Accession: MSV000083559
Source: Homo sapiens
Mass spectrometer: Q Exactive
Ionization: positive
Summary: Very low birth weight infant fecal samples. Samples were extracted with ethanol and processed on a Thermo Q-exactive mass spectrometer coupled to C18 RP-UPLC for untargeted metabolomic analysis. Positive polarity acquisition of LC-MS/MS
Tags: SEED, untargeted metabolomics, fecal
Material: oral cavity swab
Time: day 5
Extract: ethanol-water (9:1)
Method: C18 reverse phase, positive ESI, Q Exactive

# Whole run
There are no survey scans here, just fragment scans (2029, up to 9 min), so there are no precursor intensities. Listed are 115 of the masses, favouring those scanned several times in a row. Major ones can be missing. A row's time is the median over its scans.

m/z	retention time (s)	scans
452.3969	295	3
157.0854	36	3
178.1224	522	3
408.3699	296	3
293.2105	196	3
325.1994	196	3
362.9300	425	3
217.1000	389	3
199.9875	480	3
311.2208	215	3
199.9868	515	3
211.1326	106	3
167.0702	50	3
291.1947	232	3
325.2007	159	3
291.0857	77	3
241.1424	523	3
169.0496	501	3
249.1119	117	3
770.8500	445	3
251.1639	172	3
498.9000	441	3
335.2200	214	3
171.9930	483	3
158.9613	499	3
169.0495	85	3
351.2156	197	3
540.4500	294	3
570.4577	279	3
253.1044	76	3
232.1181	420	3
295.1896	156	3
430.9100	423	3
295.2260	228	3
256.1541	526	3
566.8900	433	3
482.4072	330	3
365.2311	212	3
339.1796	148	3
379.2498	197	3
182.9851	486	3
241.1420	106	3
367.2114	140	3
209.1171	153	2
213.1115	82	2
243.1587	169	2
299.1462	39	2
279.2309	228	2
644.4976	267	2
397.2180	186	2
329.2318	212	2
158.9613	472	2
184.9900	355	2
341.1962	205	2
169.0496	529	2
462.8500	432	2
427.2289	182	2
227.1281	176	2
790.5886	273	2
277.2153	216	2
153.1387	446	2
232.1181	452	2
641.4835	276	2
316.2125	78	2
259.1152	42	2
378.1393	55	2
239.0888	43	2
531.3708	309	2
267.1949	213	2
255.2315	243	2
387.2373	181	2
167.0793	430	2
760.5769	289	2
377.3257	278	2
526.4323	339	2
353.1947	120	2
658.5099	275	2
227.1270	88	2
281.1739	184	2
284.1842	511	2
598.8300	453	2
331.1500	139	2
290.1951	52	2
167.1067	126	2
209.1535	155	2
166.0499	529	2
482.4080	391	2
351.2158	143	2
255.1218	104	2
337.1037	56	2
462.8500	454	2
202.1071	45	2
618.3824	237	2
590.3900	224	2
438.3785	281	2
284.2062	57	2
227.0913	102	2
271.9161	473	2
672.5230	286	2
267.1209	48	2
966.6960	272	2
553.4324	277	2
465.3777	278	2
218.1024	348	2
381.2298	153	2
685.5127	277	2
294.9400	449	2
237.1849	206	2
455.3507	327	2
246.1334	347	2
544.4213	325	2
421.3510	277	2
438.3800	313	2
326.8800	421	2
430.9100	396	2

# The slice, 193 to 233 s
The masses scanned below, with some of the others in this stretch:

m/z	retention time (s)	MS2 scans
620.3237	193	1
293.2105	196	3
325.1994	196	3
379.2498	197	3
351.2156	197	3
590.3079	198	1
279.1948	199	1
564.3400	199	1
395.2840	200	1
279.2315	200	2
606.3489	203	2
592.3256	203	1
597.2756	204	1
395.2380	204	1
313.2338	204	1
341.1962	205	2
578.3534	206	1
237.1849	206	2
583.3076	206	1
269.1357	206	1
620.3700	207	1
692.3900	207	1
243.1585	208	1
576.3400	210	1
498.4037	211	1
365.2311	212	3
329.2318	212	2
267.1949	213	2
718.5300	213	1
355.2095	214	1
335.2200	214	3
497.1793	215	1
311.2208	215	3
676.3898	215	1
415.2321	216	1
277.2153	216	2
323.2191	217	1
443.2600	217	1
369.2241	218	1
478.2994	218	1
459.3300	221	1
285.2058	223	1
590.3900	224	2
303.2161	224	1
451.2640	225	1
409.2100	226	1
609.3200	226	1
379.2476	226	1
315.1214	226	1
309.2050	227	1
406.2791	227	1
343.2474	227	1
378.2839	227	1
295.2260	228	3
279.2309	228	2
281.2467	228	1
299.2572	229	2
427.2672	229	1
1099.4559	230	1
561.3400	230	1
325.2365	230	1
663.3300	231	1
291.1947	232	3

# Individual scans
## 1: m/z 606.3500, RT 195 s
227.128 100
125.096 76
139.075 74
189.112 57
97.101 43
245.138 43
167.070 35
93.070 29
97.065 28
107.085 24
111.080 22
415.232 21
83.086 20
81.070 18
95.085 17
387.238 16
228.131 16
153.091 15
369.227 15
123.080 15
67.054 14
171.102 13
Tentative composition C29H52NO12+.
Peak assignments: m/z 67.054 C5H7+ | m/z 81.070 C6H9+ | m/z 83.086 C6H11+ | m/z 93.070 C7H9+ | m/z 95.085 C7H11+ | m/z 97.065 C6H9O+ | m/z 97.101 C7H13+ | m/z 107.085 C8H11+ | m/z 111.080 C7H11O+ | m/z 139.075 C8H11O2+ | m/z 153.091 C9H13O2+ | m/z 167.070 C9H11O3+ | m/z 171.102 C9H15O3+ | m/z 189.112 C9H17O4+ | m/z 227.128 C12H19O4+ | m/z 245.138 C12H21O5+ | m/z 369.227 C20H33O6+ | m/z 387.238 C20H35O7+ | m/z 415.232 C21H35O8+

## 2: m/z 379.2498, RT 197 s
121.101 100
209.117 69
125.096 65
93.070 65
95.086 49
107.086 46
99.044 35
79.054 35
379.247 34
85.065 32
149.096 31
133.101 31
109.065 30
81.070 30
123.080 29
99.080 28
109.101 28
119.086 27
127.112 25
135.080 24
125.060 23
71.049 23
Likely formula C22H34O5 ([M+H]+, ion C22H35O5+).
Peak assignments: m/z 71.049 C4H7O+ | m/z 79.054 C6H7+ | m/z 81.070 C6H9+ | m/z 85.065 C5H9O+ | m/z 93.070 C7H9+ | m/z 95.086 C7H11+ | m/z 99.044 C5H7O2+ | m/z 99.080 C6H11O+ | m/z 107.086 C8H11+ | m/z 109.065 C7H9O+ | m/z 109.101 C8H13+ | m/z 119.086 C9H11+ | m/z 125.060 C7H9O2+ | m/z 127.112 C8H15O+ | m/z 133.101 C10H13+ | m/z 149.096 C10H13O+ | m/z 209.117 C12H17O3+ | m/z 379.247 C22H35O5+ (precursor)

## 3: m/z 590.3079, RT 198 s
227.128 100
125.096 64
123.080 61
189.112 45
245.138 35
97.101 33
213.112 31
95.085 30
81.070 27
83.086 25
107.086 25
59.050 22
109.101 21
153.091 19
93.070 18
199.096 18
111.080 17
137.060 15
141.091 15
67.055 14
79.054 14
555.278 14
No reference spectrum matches. Tentative formulas, best first: C28H49NO10P+ 0.18. Fragments with one fitting formula: 109.101 C8H13+, 107.086 C8H11+, 97.101 C7H13+, 95.085 C7H11+, 93.070 C7H9+, 83.086 C6H11+, 81.070 C6H9+, 79.054 C6H7+, 67.055 C5H7+, 59.050 C3H7O+.

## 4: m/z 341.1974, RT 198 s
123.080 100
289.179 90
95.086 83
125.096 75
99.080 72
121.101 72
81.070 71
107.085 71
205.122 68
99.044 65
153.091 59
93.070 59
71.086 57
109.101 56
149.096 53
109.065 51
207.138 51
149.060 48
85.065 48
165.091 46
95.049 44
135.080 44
The ion is C18H29O6+. A better scan would help confirm this.
Peak assignments: m/z 71.086 C5H11+ | m/z 81.070 C6H9+ | m/z 85.065 C5H9O+ | m/z 93.070 C7H9+ | m/z 95.049 C6H7O+ | m/z 95.086 C7H11+ | m/z 99.044 C5H7O2+ | m/z 99.080 C6H11O+ | m/z 107.085 C8H11+ | m/z 109.065 C7H9O+ | m/z 109.101 C8H13+ | m/z 149.060 C9H9O2+ | m/z 149.096 C10H13O+ | m/z 153.091 C9H13O2+ | m/z 165.091 C10H13O2+ | m/z 205.122 C13H17O2+ | m/z 207.138 C13H19O2+

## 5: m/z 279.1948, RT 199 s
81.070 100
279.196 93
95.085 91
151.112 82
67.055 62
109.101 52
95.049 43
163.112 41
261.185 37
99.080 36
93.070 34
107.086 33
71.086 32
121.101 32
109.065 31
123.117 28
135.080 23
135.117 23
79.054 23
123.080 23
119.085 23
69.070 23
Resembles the [M+H]+ spectrum of FA 18:3;O (m/z 295.2268); the precursor differs by -CH4. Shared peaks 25, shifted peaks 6. That gives C17H26O3 ([M+H]+). Treat the relationship as a lead only.
Peak assignments: m/z 67.055 C5H7+ | m/z 69.070 C5H9+ | m/z 71.086 C5H11+ | m/z 79.054 C6H7+ | m/z 81.070 C6H9+ | m/z 93.070 C7H9+ | m/z 95.049 C6H7O+ | m/z 95.085 C7H11+ | m/z 99.080 C6H11O+ | m/z 107.086 C8H11+ | m/z 109.065 C7H9O+ | m/z 109.101 C8H13+ | m/z 119.085 C9H11+ | m/z 123.117 C9H15+ | m/z 135.117 C10H15+ | m/z 151.112 C10H15O+ | m/z 163.112 C11H15O+ | m/z 261.185 C17H25O2+ | m/z 279.196 C17H27O3+ (precursor)

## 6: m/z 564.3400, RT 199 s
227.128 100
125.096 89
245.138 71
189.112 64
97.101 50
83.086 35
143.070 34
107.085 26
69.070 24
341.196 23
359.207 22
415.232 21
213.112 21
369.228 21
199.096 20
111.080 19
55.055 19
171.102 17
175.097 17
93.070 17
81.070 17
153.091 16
Likely formula C27H46O11 ([M+NH4]+, ion C27H50NO11+).
Peak assignments: m/z 55.055 C4H7+ | m/z 69.070 C5H9+ | m/z 81.070 C6H9+ | m/z 83.086 C6H11+ | m/z 93.070 C7H9+ | m/z 97.101 C7H13+ | m/z 107.085 C8H11+ | m/z 111.080 C7H11O+ | m/z 143.070 C7H11O3+ | m/z 153.091 C9H13O2+ | m/z 171.102 C9H15O3+ | m/z 175.097 C8H15O4+ | m/z 189.112 C9H17O4+ | m/z 199.096 C10H15O4+ | m/z 213.112 C11H17O4+ | m/z 227.128 C12H19O4+ | m/z 245.138 C12H21O5+ | m/z 341.196 C18H29O6+ | m/z 359.207 C18H31O7+ | m/z 369.228 C20H33O6+ | m/z 415.232 C21H35O8+

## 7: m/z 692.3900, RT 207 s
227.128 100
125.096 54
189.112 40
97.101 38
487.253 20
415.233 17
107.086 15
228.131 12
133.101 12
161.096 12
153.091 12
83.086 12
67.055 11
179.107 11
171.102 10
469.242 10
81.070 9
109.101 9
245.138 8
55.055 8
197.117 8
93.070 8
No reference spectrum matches. No formula scored well. Fragments with one fitting formula: 133.101 C10H13+, 109.101 C8H13+, 107.086 C8H11+, 97.101 C7H13+, 93.070 C7H9+, 83.086 C6H11+, 81.070 C6H9+, 67.055 C5H7+, 55.055 C4H7+.

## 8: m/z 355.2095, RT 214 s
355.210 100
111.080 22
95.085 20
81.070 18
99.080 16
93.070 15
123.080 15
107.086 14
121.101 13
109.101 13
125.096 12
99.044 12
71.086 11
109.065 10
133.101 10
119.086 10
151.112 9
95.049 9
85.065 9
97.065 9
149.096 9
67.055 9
Tentative composition C19H31O6+. Another ion of the same compound would help confirm this.
Peak assignments: m/z 67.055 C5H7+ | m/z 71.086 C5H11+ | m/z 81.070 C6H9+ | m/z 85.065 C5H9O+ | m/z 93.070 C7H9+ | m/z 95.049 C6H7O+ | m/z 95.085 C7H11+ | m/z 97.065 C6H9O+ | m/z 99.044 C5H7O2+ | m/z 99.080 C6H11O+ | m/z 107.086 C8H11+ | m/z 109.065 C7H9O+ | m/z 109.101 C8H13+ | m/z 111.080 C7H11O+ | m/z 119.086 C9H11+ | m/z 133.101 C10H13+ | m/z 149.096 C10H13O+ | m/z 151.112 C10H15O+ | m/z 355.210 C19H31O6+ (precursor)

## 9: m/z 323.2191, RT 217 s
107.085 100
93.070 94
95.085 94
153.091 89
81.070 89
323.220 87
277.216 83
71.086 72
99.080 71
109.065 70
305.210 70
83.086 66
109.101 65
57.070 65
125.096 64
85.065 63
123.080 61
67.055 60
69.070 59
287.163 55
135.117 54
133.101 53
The ion is C19H31O4+.
Peak assignments: m/z 57.070 C4H9+ | m/z 67.055 C5H7+ | m/z 69.070 C5H9+ | m/z 71.086 C5H11+ | m/z 81.070 C6H9+ | m/z 83.086 C6H11+ | m/z 85.065 C5H9O+ | m/z 93.070 C7H9+ | m/z 95.085 C7H11+ | m/z 99.080 C6H11O+ | m/z 107.085 C8H11+ | m/z 109.065 C7H9O+ | m/z 109.101 C8H13+ | m/z 133.101 C10H13+ | m/z 135.117 C10H15+ | m/z 153.091 C9H13O2+ | m/z 277.216 C18H29O2+ | m/z 305.210 C19H29O3+ | m/z 323.220 C19H31O4+ (precursor)

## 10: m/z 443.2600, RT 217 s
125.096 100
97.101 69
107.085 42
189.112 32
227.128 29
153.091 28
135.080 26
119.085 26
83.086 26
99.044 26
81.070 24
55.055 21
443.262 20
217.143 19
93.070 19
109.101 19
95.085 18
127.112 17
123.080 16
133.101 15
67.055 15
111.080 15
The ion is C23H39O8+.
Peak assignments: m/z 55.055 C4H7+ | m/z 67.055 C5H7+ | m/z 81.070 C6H9+ | m/z 83.086 C6H11+ | m/z 93.070 C7H9+ | m/z 95.085 C7H11+ | m/z 97.101 C7H13+ | m/z 99.044 C5H7O2+ | m/z 107.085 C8H11+ | m/z 109.101 C8H13+ | m/z 111.080 C7H11O+ | m/z 119.085 C9H11+ | m/z 127.112 C8H15O+ | m/z 133.101 C10H13+ | m/z 153.091 C9H13O2+ | m/z 189.112 C9H17O4+ | m/z 217.143 C11H21O4+ | m/z 227.128 C12H19O4+ | m/z 443.262 C23H39O8+ (precursor)

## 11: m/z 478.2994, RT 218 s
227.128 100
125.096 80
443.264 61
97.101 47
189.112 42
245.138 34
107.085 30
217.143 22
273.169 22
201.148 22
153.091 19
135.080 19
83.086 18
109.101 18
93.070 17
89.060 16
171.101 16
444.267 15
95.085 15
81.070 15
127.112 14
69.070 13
Likely formula C23H40O9 ([M+NH4]+, ion C23H44NO9+).
Peak assignments: m/z 69.070 C5H9+ | m/z 81.070 C6H9+ | m/z 83.086 C6H11+ | m/z 89.060 C4H9O2+ | m/z 93.070 C7H9+ | m/z 95.085 C7H11+ | m/z 97.101 C7H13+ | m/z 107.085 C8H11+ | m/z 109.101 C8H13+ | m/z 127.112 C8H15O+ | m/z 153.091 C9H13O2+ | m/z 171.101 C9H15O3+ | m/z 189.112 C9H17O4+ | m/z 201.148 C11H21O3+ | m/z 217.143 C11H21O4+ | m/z 227.128 C12H19O4+ | m/z 245.138 C12H21O5+ | m/z 273.169 C14H25O5+ | m/z 443.264 C23H39O8+

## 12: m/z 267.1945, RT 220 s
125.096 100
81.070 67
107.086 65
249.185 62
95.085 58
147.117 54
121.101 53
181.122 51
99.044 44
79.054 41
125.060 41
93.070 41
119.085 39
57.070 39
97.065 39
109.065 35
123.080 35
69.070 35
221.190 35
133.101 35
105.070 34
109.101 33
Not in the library, but it fragments like FA 18:3;O offset by -28.0313 = -C2H4. (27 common, 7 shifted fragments) Ion C16H27O3+, neutral C16H26O3. The formula is firmer than the structure.
Peak assignments: m/z 57.070 C4H9+ | m/z 69.070 C5H9+ | m/z 79.054 C6H7+ | m/z 81.070 C6H9+ | m/z 93.070 C7H9+ | m/z 95.085 C7H11+ | m/z 97.065 C6H9O+ | m/z 105.070 C8H9+ | m/z 107.086 C8H11+ | m/z 109.065 C7H9O+ | m/z 109.101 C8H13+ | m/z 119.085 C9H11+ | m/z 133.101 C10H13+ | m/z 147.117 C11H15+ | m/z 249.185 C16H25O2+

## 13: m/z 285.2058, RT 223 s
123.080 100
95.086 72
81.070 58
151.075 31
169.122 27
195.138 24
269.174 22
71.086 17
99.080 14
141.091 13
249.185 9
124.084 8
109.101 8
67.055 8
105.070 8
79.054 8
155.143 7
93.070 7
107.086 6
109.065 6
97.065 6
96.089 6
The ion is C16H29O4+.
Peak assignments: m/z 67.055 C5H7+ | m/z 71.086 C5H11+ | m/z 79.054 C6H7+ | m/z 81.070 C6H9+ | m/z 93.070 C7H9+ | m/z 95.086 C7H11+ | m/z 97.065 C6H9O+ | m/z 99.080 C6H11O+ | m/z 105.070 C8H9+ | m/z 107.086 C8H11+ | m/z 109.065 C7H9O+ | m/z 109.101 C8H13+ | m/z 141.091 C8H13O2+ | m/z 151.075 C9H11O2+ | m/z 155.143 C10H19O+ | m/z 169.122 C10H17O2+ | m/z 195.138 C12H19O2+ | m/z 249.185 C16H25O2+ | m/z 269.174 C15H25O4+

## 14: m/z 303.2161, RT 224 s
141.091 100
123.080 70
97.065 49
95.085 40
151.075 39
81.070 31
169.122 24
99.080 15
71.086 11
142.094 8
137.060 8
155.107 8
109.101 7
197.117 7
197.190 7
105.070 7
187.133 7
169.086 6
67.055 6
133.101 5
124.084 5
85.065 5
Likely formula C16H30O5 ([M+H]+, ion C16H31O5+).
Peak assignments: m/z 67.055 C5H7+ | m/z 71.086 C5H11+ | m/z 81.070 C6H9+ | m/z 85.065 C5H9O+ | m/z 95.085 C7H11+ | m/z 97.065 C6H9O+ | m/z 99.080 C6H11O+ | m/z 105.070 C8H9+ | m/z 109.101 C8H13+ | m/z 133.101 C10H13+ | m/z 137.060 C8H9O2+ | m/z 141.091 C8H13O2+ | m/z 151.075 C9H11O2+ | m/z 155.107 C9H15O2+ | m/z 169.122 C10H17O2+ | m/z 187.133 C10H19O3+ | m/z 197.190 C13H25O+

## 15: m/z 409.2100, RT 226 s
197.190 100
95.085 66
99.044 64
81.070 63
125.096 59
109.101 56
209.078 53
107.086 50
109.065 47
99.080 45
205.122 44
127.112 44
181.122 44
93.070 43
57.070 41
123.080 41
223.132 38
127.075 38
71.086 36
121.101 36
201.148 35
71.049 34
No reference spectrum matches. No formula scored well. Fragments with one fitting formula: 109.101 C8H13+, 107.086 C8H11+, 95.085 C7H11+, 93.070 C7H9+, 81.070 C6H9+, 71.086 C5H11+, 57.070 C4H9+.

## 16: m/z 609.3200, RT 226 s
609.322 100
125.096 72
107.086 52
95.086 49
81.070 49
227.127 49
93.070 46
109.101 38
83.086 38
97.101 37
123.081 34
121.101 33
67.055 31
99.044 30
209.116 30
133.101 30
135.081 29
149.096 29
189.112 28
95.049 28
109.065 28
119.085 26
Likely formula C30H50O11 ([M+Na]+, ion C30H50NaO11+). Likely class: Glycerolipids. Another ion of the same compound would help confirm this.
Peak assignments: m/z 67.055 C5H7+ | m/z 81.070 C6H9+ | m/z 83.086 C6H11+ | m/z 93.070 C7H9+ | m/z 95.049 C6H7O+ | m/z 95.086 C7H11+ | m/z 97.101 C7H13+ | m/z 99.044 C5H7O2+ | m/z 107.086 C8H11+ | m/z 109.065 C7H9O+ | m/z 109.101 C8H13+ | m/z 119.085 C9H11+ | m/z 133.101 C10H13+ | m/z 149.096 C10H13O+ | m/z 189.112 C9H17O4+ | m/z 227.127 C12H19O4+ | m/z 609.322 C30H50NaO11+ (precursor)

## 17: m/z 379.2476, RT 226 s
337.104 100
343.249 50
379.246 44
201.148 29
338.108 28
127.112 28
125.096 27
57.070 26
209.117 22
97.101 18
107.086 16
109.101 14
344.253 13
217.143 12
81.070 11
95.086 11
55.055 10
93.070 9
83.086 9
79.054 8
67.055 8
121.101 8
Likely formula C22H34O5 ([M+H]+, ion C22H35O5+).
Peak assignments: m/z 55.055 C4H7+ | m/z 57.070 C4H9+ | m/z 67.055 C5H7+ | m/z 79.054 C6H7+ | m/z 81.070 C6H9+ | m/z 83.086 C6H11+ | m/z 93.070 C7H9+ | m/z 95.086 C7H11+ | m/z 97.101 C7H13+ | m/z 107.086 C8H11+ | m/z 109.101 C8H13+ | m/z 127.112 C8H15O+ | m/z 201.148 C11H21O3+ | m/z 209.117 C12H17O3+ | m/z 217.143 C11H21O4+ | m/z 379.246 C22H35O5+ (precursor)

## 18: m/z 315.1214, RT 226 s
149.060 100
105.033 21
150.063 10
Likely Diethylene glycol dibenzoate, O=C(OCCOCCOC(=O)c1ccccc1)c1ccccc1 (C18H18O5, [M+H]+).
Peak assignments: m/z 105.033 C7H5O+ benzoyl | m/z 149.060 C9H9O2+ (*CCOC(=O)c1ccccc1)
Ranked candidates for C18H18O5 [M+H]+: Diethylene glycol dibenzoate, O=C(OCCOCCOC(=O)c1ccccc1)c1ccccc1 0.84 | other 0.16

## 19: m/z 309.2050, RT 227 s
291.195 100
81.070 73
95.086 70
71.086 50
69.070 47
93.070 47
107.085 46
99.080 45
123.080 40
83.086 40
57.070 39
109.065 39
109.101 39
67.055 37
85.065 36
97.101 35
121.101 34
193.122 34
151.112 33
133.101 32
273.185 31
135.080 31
Level 3: related to FA 18:3;O, with +O -H2 (+13.9793 Da). 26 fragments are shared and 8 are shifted. Likely C18H28O4, observed as [M+H]+. Likely change: CH2 oxidized to a carbonyl. Treat the relationship as a lead only.
Peak assignments: m/z 57.070 C4H9+ | m/z 67.055 C5H7+ | m/z 69.070 C5H9+ | m/z 71.086 C5H11+ | m/z 81.070 C6H9+ | m/z 83.086 C6H11+ | m/z 85.065 C5H9O+ | m/z 93.070 C7H9+ | m/z 95.086 C7H11+ | m/z 97.101 C7H13+ | m/z 99.080 C6H11O+ | m/z 107.085 C8H11+ | m/z 109.065 C7H9O+ | m/z 109.101 C8H13+ | m/z 133.101 C10H13+ | m/z 151.112 C10H15O+ | m/z 193.122 C12H17O2+ | m/z 291.195 C18H27O3+

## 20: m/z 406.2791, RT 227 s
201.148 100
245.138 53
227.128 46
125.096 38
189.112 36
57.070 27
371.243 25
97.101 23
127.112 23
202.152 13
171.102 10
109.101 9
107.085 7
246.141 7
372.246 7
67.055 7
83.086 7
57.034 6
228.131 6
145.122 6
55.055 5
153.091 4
Tentative composition C20H40NO7+.
Peak assignments: m/z 55.055 C4H7+ | m/z 57.034 C3H5O+ | m/z 57.070 C4H9+ | m/z 67.055 C5H7+ | m/z 83.086 C6H11+ | m/z 97.101 C7H13+ | m/z 107.085 C8H11+ | m/z 109.101 C8H13+ | m/z 127.112 C8H15O+ | m/z 145.122 C8H17O2+ | m/z 153.091 C9H13O2+ | m/z 171.102 C9H15O3+ | m/z 189.112 C9H17O4+ | m/z 201.148 C11H21O3+ | m/z 245.138 C12H21O5+ | m/z 371.243 C20H35O6+

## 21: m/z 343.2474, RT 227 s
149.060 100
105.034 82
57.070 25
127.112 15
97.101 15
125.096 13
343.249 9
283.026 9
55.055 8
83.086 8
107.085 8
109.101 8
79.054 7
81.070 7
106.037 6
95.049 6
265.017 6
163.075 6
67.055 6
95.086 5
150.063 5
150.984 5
Likely formula C19H34O5 ([M+H]+, ion C19H35O5+). A better scan would help confirm this.
Peak assignments: m/z 55.055 C4H7+ | m/z 57.070 C4H9+ | m/z 67.055 C5H7+ | m/z 79.054 C6H7+ | m/z 81.070 C6H9+ | m/z 83.086 C6H11+ | m/z 95.049 C6H7O+ | m/z 95.086 C7H11+ | m/z 97.101 C7H13+ | m/z 105.034 C7H5O+ | m/z 107.085 C8H11+ | m/z 109.101 C8H13+ | m/z 127.112 C8H15O+ | m/z 149.060 C9H9O2+ | m/z 163.075 C10H11O2+ | m/z 343.249 C19H35O5+ (precursor)

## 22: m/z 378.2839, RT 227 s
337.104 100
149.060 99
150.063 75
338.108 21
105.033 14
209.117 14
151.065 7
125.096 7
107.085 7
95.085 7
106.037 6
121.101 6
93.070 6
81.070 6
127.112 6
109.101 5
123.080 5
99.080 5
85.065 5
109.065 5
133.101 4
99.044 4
The ion is C19H40NO6+. A better scan would help confirm this. Much of the strong signal is not assigned to this ion.

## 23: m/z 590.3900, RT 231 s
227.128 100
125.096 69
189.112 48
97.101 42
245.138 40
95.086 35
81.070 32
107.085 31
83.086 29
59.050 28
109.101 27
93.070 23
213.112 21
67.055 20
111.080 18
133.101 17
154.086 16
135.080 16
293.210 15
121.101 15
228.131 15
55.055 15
Tentative composition C30H56NO10+. Another ion of the same compound would help confirm this.
Peak assignments: m/z 55.055 C4H7+ | m/z 59.050 C3H7O+ | m/z 67.055 C5H7+ | m/z 81.070 C6H9+ | m/z 83.086 C6H11+ | m/z 93.070 C7H9+ | m/z 95.086 C7H11+ | m/z 97.101 C7H13+ | m/z 107.085 C8H11+ | m/z 109.101 C8H13+ | m/z 111.080 C7H11O+ | m/z 133.101 C10H13+ | m/z 154.086 C8H12NO2+ | m/z 189.112 C9H17O4+ | m/z 213.112 C11H17O4+ | m/z 227.128 C12H19O4+ | m/z 245.138 C12H21O5+ | m/z 293.210 C18H29O3+

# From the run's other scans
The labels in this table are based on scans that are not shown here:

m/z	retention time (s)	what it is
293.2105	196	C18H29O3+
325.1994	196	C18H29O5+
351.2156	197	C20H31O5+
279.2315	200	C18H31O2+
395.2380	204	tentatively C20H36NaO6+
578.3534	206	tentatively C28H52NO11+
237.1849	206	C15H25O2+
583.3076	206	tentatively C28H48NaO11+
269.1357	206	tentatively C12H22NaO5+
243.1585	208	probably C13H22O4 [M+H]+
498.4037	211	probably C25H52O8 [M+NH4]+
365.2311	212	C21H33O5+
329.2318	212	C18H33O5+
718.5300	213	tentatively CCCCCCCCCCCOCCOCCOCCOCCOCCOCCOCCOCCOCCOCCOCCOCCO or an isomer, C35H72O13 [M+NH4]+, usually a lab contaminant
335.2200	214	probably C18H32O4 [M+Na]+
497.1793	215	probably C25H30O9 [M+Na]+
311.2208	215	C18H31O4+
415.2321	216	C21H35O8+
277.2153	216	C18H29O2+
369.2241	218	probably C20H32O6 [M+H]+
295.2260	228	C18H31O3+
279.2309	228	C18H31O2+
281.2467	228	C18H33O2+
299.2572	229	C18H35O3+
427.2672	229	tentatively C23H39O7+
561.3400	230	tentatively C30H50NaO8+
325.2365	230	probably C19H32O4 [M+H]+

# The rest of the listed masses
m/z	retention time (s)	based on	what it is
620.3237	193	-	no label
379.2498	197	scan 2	probably C22H34O5 [M+H]+
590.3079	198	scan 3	no label
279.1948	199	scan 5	probably C17H26O3 [M+H]+
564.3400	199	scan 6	probably C27H46O11 [M+NH4]+
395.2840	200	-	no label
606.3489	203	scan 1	tentatively C29H52NO12+
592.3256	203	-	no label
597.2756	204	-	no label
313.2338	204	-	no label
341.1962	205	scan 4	probably C18H29O6+
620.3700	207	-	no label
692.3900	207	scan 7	no label
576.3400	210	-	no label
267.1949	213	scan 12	C16H27O3+
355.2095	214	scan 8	tentatively C19H31O6+
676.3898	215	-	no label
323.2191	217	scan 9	C19H31O4+
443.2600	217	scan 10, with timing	probably [M+H-H2O]+ of the molecule that gives 478.2994 (C23H40O9)
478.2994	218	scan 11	probably C23H40O9 [M+NH4]+
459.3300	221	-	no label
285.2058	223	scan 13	C16H29O4+
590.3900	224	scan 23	tentatively C30H56NO10+
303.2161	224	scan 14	probably C16H30O5 [M+H]+
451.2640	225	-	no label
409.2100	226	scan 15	no label
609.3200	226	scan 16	probably C30H50O11 [M+Na]+
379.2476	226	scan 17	probably C22H34O5 [M+H]+
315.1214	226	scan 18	likely Diethylene glycol dibenzoate, C18H18O5 [M+H]+, usually a lab contaminant
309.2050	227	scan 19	probably C18H28O4 [M+H]+
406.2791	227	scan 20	tentatively C20H40NO7+
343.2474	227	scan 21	probably C19H34O5 [M+H]+
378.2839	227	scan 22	probably C19H40NO6+ (the spectrum may be mixed)
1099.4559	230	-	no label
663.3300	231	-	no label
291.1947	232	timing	probably [M+H-H2O]+ of the molecule that gives 309.2050 (C18H28O4)

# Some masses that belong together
- At 218 s, 2 masses probably come from one molecule, C23H40O9: 478.2994 [M+NH4]+ and 443.2600 [M+H-H2O]+.
- At 227 s, 2 masses probably come from one molecule, C18H28O4: 309.2050 [M+H]+ and 291.1947 [M+H-H2O]+.